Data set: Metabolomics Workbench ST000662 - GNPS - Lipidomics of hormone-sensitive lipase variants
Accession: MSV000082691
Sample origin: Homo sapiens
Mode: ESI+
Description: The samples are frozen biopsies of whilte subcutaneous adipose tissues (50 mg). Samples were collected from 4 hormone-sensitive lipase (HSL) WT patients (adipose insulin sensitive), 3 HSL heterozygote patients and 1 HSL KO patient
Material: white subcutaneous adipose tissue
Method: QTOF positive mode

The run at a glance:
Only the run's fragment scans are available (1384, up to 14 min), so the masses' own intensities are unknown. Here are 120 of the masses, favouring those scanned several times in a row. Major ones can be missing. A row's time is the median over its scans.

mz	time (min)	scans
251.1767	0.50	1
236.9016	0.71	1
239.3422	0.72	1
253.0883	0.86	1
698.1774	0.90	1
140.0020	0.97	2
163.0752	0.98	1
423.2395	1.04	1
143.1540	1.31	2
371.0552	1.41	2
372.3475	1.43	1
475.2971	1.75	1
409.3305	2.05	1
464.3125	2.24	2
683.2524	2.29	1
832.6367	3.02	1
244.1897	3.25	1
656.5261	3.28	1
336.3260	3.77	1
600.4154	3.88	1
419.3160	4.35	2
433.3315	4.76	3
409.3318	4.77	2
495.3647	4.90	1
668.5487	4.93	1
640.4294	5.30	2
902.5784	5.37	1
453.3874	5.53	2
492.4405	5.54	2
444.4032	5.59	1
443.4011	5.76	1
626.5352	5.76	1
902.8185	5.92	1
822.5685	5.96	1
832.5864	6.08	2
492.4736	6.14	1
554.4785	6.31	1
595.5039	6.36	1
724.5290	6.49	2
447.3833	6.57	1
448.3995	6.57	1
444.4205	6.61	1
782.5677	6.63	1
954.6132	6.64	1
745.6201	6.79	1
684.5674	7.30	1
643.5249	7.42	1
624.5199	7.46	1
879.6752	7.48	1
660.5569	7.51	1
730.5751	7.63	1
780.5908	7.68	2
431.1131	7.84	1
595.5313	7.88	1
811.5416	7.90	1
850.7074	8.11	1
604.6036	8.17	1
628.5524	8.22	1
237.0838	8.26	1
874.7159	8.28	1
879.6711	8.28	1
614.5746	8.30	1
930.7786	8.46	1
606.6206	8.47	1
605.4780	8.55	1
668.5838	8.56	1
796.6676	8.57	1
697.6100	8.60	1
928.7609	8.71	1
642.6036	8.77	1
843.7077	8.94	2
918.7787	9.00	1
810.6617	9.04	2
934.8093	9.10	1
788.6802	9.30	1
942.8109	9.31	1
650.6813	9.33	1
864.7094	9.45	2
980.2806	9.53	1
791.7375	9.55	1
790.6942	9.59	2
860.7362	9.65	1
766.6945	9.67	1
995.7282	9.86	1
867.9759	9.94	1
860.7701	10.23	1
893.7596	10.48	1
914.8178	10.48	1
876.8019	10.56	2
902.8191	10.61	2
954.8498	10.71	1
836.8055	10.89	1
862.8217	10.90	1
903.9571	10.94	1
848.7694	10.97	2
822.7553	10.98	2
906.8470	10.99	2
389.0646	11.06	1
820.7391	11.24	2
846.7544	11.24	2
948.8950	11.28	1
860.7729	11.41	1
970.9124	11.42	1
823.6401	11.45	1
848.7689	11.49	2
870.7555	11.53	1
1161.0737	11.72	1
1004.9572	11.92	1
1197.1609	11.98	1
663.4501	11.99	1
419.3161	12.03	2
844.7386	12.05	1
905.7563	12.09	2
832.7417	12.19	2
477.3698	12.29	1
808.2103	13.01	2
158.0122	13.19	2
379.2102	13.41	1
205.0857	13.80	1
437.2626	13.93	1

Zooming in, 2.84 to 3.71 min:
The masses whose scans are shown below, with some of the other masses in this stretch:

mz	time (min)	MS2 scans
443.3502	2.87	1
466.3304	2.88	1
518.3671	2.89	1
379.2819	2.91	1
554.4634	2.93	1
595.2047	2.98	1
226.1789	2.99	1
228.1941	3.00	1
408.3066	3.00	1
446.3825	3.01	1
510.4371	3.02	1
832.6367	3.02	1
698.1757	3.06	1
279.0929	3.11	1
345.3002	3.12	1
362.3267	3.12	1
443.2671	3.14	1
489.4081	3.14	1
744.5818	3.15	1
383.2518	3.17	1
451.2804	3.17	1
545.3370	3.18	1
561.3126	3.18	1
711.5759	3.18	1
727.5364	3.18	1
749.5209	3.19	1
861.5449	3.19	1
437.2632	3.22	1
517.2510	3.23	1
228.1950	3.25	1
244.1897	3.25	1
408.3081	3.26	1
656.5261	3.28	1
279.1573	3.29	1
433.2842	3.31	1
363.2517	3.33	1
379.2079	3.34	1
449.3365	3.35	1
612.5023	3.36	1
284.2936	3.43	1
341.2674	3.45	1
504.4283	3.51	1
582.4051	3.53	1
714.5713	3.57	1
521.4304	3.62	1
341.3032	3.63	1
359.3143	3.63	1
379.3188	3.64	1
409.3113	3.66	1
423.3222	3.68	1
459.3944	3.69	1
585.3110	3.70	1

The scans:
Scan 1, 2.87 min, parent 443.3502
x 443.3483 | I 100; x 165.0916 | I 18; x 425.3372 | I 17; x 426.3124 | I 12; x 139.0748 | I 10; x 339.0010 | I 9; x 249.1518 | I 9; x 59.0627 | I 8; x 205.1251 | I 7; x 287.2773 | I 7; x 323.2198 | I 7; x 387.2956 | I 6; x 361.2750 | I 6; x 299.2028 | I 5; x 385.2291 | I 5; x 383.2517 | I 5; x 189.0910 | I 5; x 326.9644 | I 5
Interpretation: Ranked ion formulas (unconfirmed): C24H47N2O5+ 0.39. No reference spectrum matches.

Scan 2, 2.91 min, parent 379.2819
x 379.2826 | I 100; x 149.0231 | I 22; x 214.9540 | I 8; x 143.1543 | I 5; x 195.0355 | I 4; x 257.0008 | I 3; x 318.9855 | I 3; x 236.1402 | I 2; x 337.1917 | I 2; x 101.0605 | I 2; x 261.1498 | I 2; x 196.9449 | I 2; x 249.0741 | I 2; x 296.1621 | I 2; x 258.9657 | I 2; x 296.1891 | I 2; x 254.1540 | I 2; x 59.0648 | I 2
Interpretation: Fragments with one fitting formula: 143.1543 C8H19N2+, 101.0605 C5H9O2+. Formula: undetermined. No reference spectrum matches.

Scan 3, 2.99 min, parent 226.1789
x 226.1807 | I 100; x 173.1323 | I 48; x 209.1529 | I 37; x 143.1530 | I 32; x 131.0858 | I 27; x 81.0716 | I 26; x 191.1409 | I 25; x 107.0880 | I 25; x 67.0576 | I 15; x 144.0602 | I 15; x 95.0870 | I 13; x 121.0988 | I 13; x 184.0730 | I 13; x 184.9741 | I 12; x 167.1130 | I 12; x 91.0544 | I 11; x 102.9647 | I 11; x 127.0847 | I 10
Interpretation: Ion formula probably C13H24NO2+.

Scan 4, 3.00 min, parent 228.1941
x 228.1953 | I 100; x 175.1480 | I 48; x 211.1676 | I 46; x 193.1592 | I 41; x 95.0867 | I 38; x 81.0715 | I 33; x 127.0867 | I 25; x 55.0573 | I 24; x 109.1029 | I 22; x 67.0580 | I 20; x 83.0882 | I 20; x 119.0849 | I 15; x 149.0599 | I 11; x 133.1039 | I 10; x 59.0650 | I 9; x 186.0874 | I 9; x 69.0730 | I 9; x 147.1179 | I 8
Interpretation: Ion formula probably C13H26NO2+. This scan alone may not settle the call.

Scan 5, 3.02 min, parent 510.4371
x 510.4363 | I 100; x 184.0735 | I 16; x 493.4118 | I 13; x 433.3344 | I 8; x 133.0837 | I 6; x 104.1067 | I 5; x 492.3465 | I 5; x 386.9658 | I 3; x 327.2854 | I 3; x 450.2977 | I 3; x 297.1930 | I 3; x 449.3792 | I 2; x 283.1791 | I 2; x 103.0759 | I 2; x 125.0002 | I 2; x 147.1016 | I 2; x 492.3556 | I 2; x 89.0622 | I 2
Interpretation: Mass differences fit NH3 to 493.4118. Fragments with one fitting formula: 104.1067 C5H14NO+. Formula: undetermined. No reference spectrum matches.

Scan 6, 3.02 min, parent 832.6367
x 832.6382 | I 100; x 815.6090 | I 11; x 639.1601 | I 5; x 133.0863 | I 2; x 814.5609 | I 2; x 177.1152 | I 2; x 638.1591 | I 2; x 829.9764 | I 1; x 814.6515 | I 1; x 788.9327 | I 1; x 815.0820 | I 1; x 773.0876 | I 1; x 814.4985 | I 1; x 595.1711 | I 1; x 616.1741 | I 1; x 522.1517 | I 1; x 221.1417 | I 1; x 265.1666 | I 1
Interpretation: Mass differences fit NH3 to 815.6090. Formula: undetermined. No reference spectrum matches.

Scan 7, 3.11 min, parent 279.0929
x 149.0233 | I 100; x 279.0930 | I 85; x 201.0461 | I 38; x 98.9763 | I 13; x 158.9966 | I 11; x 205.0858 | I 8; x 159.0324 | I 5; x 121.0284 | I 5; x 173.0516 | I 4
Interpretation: The ion is C18H16OP+. Some main peaks are unassigned, so the spectrum may be mixed.

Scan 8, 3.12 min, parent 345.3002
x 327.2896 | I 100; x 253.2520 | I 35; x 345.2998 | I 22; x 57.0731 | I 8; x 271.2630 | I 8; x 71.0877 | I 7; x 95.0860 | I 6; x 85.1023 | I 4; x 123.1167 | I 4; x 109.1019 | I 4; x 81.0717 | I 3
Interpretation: The ion is C20H41O4+. (p = 1.00). Class: Glycerolipids.
Peak formulas, by exact mass:
- 85.1023 C6H13+
- 95.0860 C7H11+
- 123.1167 C9H15+
- 253.2520 C17H33O+ loss of C3H8O3
- 271.2630 C17H35O2+ loss of C3H6O2
- 327.2896 C20H39O3+ loss of H2O
- 345.2998 C20H41O4+ (precursor)

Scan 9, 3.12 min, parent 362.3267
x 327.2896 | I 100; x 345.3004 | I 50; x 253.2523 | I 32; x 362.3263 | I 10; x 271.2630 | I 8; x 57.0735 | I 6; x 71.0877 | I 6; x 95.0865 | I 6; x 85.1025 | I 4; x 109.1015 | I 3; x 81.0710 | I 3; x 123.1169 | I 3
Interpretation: Likely the lipid MG 17:0 (C20H40O4, [M+NH4]+). (p = 0.83).
Peak formulas, by exact mass:
- 95.0865 C7H11+
- 253.2523 C17H33O+
- 271.2630 C17H35O2+ loss of C3H9NO2
- 327.2896 C20H39O3+ loss of H2O + NH3
- 345.3004 C20H41O4+ loss of NH3
- 362.3263 C20H44NO4+ (precursor)

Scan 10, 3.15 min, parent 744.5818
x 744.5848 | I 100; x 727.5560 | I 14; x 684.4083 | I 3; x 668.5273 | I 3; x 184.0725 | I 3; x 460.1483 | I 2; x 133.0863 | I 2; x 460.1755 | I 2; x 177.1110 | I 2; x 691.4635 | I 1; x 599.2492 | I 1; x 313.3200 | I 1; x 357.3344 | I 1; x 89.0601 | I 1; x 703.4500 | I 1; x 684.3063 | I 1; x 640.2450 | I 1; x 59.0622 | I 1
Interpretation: Ion formula probably C38H82NO12+. The call may need more than this one scan. (p = 0.59).
Peak formulas, by exact mass:
- 89.0601 C4H9O2+
- 133.0863 C6H13O3+
- 357.3344 C22H45O3+
- 668.5273 C35H74NO10+ loss of C3H8O2
- 727.5560 C38H79O12+ loss of NH3
- 744.5848 C38H82NO12+ (precursor)

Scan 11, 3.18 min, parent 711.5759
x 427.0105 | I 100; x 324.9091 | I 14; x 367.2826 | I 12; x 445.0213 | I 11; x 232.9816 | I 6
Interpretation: Ion formula probably C40H80NaO8+.

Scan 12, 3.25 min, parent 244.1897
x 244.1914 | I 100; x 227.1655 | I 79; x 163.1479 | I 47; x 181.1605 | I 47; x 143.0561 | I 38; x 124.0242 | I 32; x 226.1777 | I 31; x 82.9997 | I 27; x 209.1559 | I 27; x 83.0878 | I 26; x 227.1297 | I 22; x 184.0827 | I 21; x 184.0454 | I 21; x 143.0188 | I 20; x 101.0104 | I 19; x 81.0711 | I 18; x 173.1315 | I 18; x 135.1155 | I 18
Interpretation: Formula: undetermined. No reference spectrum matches.

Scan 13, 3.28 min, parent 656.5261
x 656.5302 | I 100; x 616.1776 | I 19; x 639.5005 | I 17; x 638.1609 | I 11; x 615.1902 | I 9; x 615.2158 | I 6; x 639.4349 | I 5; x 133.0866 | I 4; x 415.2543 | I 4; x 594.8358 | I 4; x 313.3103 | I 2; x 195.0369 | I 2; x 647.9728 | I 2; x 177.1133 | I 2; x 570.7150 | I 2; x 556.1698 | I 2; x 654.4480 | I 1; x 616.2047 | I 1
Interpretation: Mass differences fit NH3 to 639.5005. Fragments with one fitting formula: 133.0866 C6H13O3+. Formula: undetermined. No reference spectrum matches.

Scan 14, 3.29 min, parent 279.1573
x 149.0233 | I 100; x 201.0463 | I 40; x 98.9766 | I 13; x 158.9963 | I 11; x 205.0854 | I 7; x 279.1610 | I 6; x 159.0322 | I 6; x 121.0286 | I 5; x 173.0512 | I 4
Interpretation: Likely calcium adduct ion: CaC10H27N2O4+. (p = 0.73)

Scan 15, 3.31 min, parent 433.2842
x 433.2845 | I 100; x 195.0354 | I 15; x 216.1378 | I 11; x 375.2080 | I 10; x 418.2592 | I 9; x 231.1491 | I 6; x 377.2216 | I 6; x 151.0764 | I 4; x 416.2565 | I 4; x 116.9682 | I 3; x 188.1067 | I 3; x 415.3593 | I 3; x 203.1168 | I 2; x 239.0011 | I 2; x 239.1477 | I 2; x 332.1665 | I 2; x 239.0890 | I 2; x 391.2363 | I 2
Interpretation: Ion formula probably C28H37N2O2+. (p = 0.59).
Peak formulas, by exact mass:
- 151.0764 C9H11O2+
- 188.1067 C12H14NO+
- 203.1168 C12H15N2O+
- 216.1378 C14H18NO+
- 231.1491 C14H19N2O+
- 332.1665 C22H22NO2+
- 375.2080 C24H27N2O2+ loss of C4H10
- 377.2216 C24H29N2O2+ loss of C4H8
- 391.2363 C25H31N2O2+ loss of C3H6
- 416.2565 C28H34NO2+ loss of NH3
- 418.2592 C27H34N2O2+•
- 433.2845 C28H37N2O2+ (precursor)
Candidates for C28H36N2O2 [M+H]+, with the chance of each:
- CCOc1ccc2c(c1)C(C)=CC(C)(C)N2c1cc(OCC)cc2c1NC(C)(C)C=C2C, p=39%
- not listed, p=61%

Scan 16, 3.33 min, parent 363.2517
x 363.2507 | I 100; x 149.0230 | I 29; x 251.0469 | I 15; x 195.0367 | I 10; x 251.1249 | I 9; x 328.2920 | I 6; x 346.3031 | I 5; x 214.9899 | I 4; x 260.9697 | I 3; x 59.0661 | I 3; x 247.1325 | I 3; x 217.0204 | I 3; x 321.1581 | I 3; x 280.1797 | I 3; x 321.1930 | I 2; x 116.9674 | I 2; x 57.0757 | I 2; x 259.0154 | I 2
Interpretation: The ion is C20H36NaO4+. This scan alone may not settle the call.

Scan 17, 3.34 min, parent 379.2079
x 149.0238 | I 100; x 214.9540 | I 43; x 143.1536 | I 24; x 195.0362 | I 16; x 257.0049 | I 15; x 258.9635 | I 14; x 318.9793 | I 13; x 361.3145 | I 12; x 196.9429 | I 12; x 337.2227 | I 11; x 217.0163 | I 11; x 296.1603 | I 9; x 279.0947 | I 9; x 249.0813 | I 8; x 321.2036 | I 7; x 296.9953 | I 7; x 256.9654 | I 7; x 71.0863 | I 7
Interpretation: Fragments with one fitting formula: 143.1536 C8H19N2+, 71.0863 C5H11+. Formula: undetermined. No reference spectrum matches.

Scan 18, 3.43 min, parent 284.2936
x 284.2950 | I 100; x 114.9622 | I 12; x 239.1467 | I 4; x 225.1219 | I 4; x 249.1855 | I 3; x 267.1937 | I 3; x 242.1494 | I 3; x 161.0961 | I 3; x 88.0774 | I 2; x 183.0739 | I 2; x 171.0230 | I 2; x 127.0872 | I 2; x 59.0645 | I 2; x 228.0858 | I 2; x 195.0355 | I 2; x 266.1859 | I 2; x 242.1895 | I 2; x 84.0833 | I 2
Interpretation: Formula: undetermined. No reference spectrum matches.

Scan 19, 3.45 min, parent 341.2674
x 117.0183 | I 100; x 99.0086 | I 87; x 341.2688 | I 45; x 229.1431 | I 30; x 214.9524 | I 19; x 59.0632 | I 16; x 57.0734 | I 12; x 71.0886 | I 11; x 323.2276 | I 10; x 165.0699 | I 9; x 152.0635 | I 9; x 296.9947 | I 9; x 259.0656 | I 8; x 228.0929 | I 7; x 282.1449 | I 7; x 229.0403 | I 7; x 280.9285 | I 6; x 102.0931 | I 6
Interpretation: Fragments with one fitting formula: 99.0086 C4H3O3+. Ranked ion formulas (unconfirmed): C20H37O4+ 0.26. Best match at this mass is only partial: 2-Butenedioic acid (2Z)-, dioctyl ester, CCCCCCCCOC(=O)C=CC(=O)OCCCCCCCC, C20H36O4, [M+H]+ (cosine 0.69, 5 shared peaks).

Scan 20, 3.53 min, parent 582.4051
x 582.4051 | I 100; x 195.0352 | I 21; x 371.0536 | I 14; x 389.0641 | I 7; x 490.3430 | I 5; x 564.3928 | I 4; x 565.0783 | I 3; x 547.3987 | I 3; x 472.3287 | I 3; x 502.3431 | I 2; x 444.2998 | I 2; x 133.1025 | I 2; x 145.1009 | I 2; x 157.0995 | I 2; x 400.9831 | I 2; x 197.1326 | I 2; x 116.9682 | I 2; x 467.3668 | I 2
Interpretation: Mass differences fit H2O to 564.3928. Fragments with one fitting formula: 145.1009 C11H13+. Formula: undetermined. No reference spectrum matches.

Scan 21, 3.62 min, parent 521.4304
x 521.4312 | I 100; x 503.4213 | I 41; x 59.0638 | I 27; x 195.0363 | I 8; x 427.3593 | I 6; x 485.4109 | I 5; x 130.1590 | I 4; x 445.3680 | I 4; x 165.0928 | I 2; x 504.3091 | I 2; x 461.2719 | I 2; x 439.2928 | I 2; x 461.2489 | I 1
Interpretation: Mass differences fit H2O to 503.4213, 2 H2O to 485.4109. Fragments with one fitting formula: 130.1590 C8H20N+. Formula: undetermined. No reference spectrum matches.

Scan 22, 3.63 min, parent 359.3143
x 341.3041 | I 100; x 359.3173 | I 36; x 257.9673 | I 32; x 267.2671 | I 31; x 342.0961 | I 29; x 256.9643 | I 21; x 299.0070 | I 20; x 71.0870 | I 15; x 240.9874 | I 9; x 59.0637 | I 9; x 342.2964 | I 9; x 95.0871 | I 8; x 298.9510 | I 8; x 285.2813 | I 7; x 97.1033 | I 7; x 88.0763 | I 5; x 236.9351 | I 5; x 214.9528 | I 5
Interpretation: Likely the lipid MG 18:0 (C21H42O4, [M+H]+). (p = 0.70).
Peak formulas, by exact mass:
- 267.2671 C18H35O+ loss of C3H8O3
- 341.3041 C21H41O3+ loss of H2O
- 359.3173 C21H43O4+ (precursor)

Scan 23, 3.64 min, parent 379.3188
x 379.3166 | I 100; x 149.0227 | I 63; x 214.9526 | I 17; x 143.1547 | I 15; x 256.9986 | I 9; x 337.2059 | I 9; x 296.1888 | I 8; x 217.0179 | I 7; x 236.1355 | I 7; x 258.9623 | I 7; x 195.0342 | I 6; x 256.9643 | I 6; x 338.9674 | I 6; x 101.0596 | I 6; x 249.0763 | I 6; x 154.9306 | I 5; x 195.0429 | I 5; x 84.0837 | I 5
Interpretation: The ion is C22H44NaO3+. Another ion of the same compound would help confirm this.

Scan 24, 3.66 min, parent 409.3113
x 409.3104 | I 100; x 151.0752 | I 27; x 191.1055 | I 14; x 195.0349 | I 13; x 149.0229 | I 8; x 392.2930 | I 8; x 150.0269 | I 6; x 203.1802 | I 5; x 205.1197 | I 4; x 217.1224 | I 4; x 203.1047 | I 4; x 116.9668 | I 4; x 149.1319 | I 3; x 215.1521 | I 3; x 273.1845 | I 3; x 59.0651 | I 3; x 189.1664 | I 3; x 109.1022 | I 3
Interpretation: Ion formula probably C28H41O2+. (p = 0.64).
Peak formulas, by exact mass:
- 109.1022 C8H13+
- 149.1319 C11H17+
- 151.0752 C9H11O2+
- 191.1055 C12H15O2+
- 203.1802 C15H23+
- 217.1224 C14H17O2+
- 273.1845 C18H25O2+
- 409.3104 C28H41O2+ (precursor)
Candidates for C28H40O2 [M+H]+, with the chance of each:
- CC(C)=CCCC(C)=CCC(C=C(C)C)CC(C)=CCC1=CC(=O)C(C)=C(C)C1=O, p=12%
- CC(C)=CCCC(C)=CCC(C=C(C)CCC=C(C)C)C1=CC(=O)C(C)=C(C)C1=O, p=9%
- CC(C)=CCCC(C)=CCCC(C)=CCCC(C)=CCC1=CC(=O)C(C)=C(C)C1=O, p=7%
- CC(C)=CCCC(C)=CCCC(C)=CCCC1(C)CC(=O)c2ccc(C)c(C)c2O1, p=4%
- not listed, p=68%

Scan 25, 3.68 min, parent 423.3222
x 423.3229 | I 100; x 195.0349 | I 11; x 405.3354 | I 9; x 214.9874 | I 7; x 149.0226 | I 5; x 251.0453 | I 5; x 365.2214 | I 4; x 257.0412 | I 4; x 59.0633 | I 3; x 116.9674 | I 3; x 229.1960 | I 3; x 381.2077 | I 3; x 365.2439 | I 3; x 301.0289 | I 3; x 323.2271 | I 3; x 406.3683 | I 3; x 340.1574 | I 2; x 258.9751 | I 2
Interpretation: Ion formula probably C27H44NaO2+. Another ion of the same compound would help confirm this.

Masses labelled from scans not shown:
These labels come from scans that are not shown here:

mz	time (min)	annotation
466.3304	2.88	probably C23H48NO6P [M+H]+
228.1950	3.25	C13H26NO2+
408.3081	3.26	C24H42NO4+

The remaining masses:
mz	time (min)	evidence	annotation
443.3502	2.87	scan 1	no label
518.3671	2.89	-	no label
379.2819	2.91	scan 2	no label
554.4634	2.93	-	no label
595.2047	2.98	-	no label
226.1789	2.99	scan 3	tentatively C13H24NO2+
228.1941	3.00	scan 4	tentatively C13H26NO2+
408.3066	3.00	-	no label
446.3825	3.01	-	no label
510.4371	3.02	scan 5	no label
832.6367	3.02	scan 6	no label
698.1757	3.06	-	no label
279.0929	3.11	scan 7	probably C18H16OP+ (the spectrum may be mixed)
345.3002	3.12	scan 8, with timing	probably [M+H]+ of the molecule that gives 362.3267 (likely MG 17:0)
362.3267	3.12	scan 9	likely MG 17:0, C20H40O4 [M+NH4]+
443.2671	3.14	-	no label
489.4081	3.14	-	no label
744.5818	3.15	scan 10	tentatively C38H82NO12+
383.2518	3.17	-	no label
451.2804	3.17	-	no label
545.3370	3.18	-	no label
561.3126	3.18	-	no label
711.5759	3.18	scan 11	tentatively C40H80NaO8+
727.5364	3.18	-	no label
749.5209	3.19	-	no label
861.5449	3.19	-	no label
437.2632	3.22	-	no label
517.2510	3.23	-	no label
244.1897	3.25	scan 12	no label
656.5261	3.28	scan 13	no label
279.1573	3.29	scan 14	probably a calcium adduct ion
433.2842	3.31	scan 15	tentatively C28H37N2O2+
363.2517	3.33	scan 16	probably C20H36NaO4+
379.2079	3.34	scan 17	no label
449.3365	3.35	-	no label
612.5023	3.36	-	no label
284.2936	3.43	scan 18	no label
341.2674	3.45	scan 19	no label
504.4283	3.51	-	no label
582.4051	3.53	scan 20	no label
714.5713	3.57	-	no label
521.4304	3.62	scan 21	no label
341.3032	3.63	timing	probably [M+H-H2O]+ of the molecule that gives 359.3143 (likely MG 18:0)
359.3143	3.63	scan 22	likely MG 18:0, C21H42O4 [M+H]+
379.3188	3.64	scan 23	probably C22H44NaO3+
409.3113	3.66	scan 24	tentatively C28H41O2+
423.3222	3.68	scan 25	tentatively C27H44NaO2+
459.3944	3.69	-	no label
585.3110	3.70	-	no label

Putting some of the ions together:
- At 3.12 min, 2 masses probably come from one molecule, likely MG 17:0 (C20H40O4): 362.3267 [M+NH4]+ and 345.3002 [M+H]+.
- At 3.63 min, 2 masses probably come from one molecule, likely MG 18:0 (C21H42O4): 359.3143 [M+H]+ and 341.3032 [M+H-H2O]+.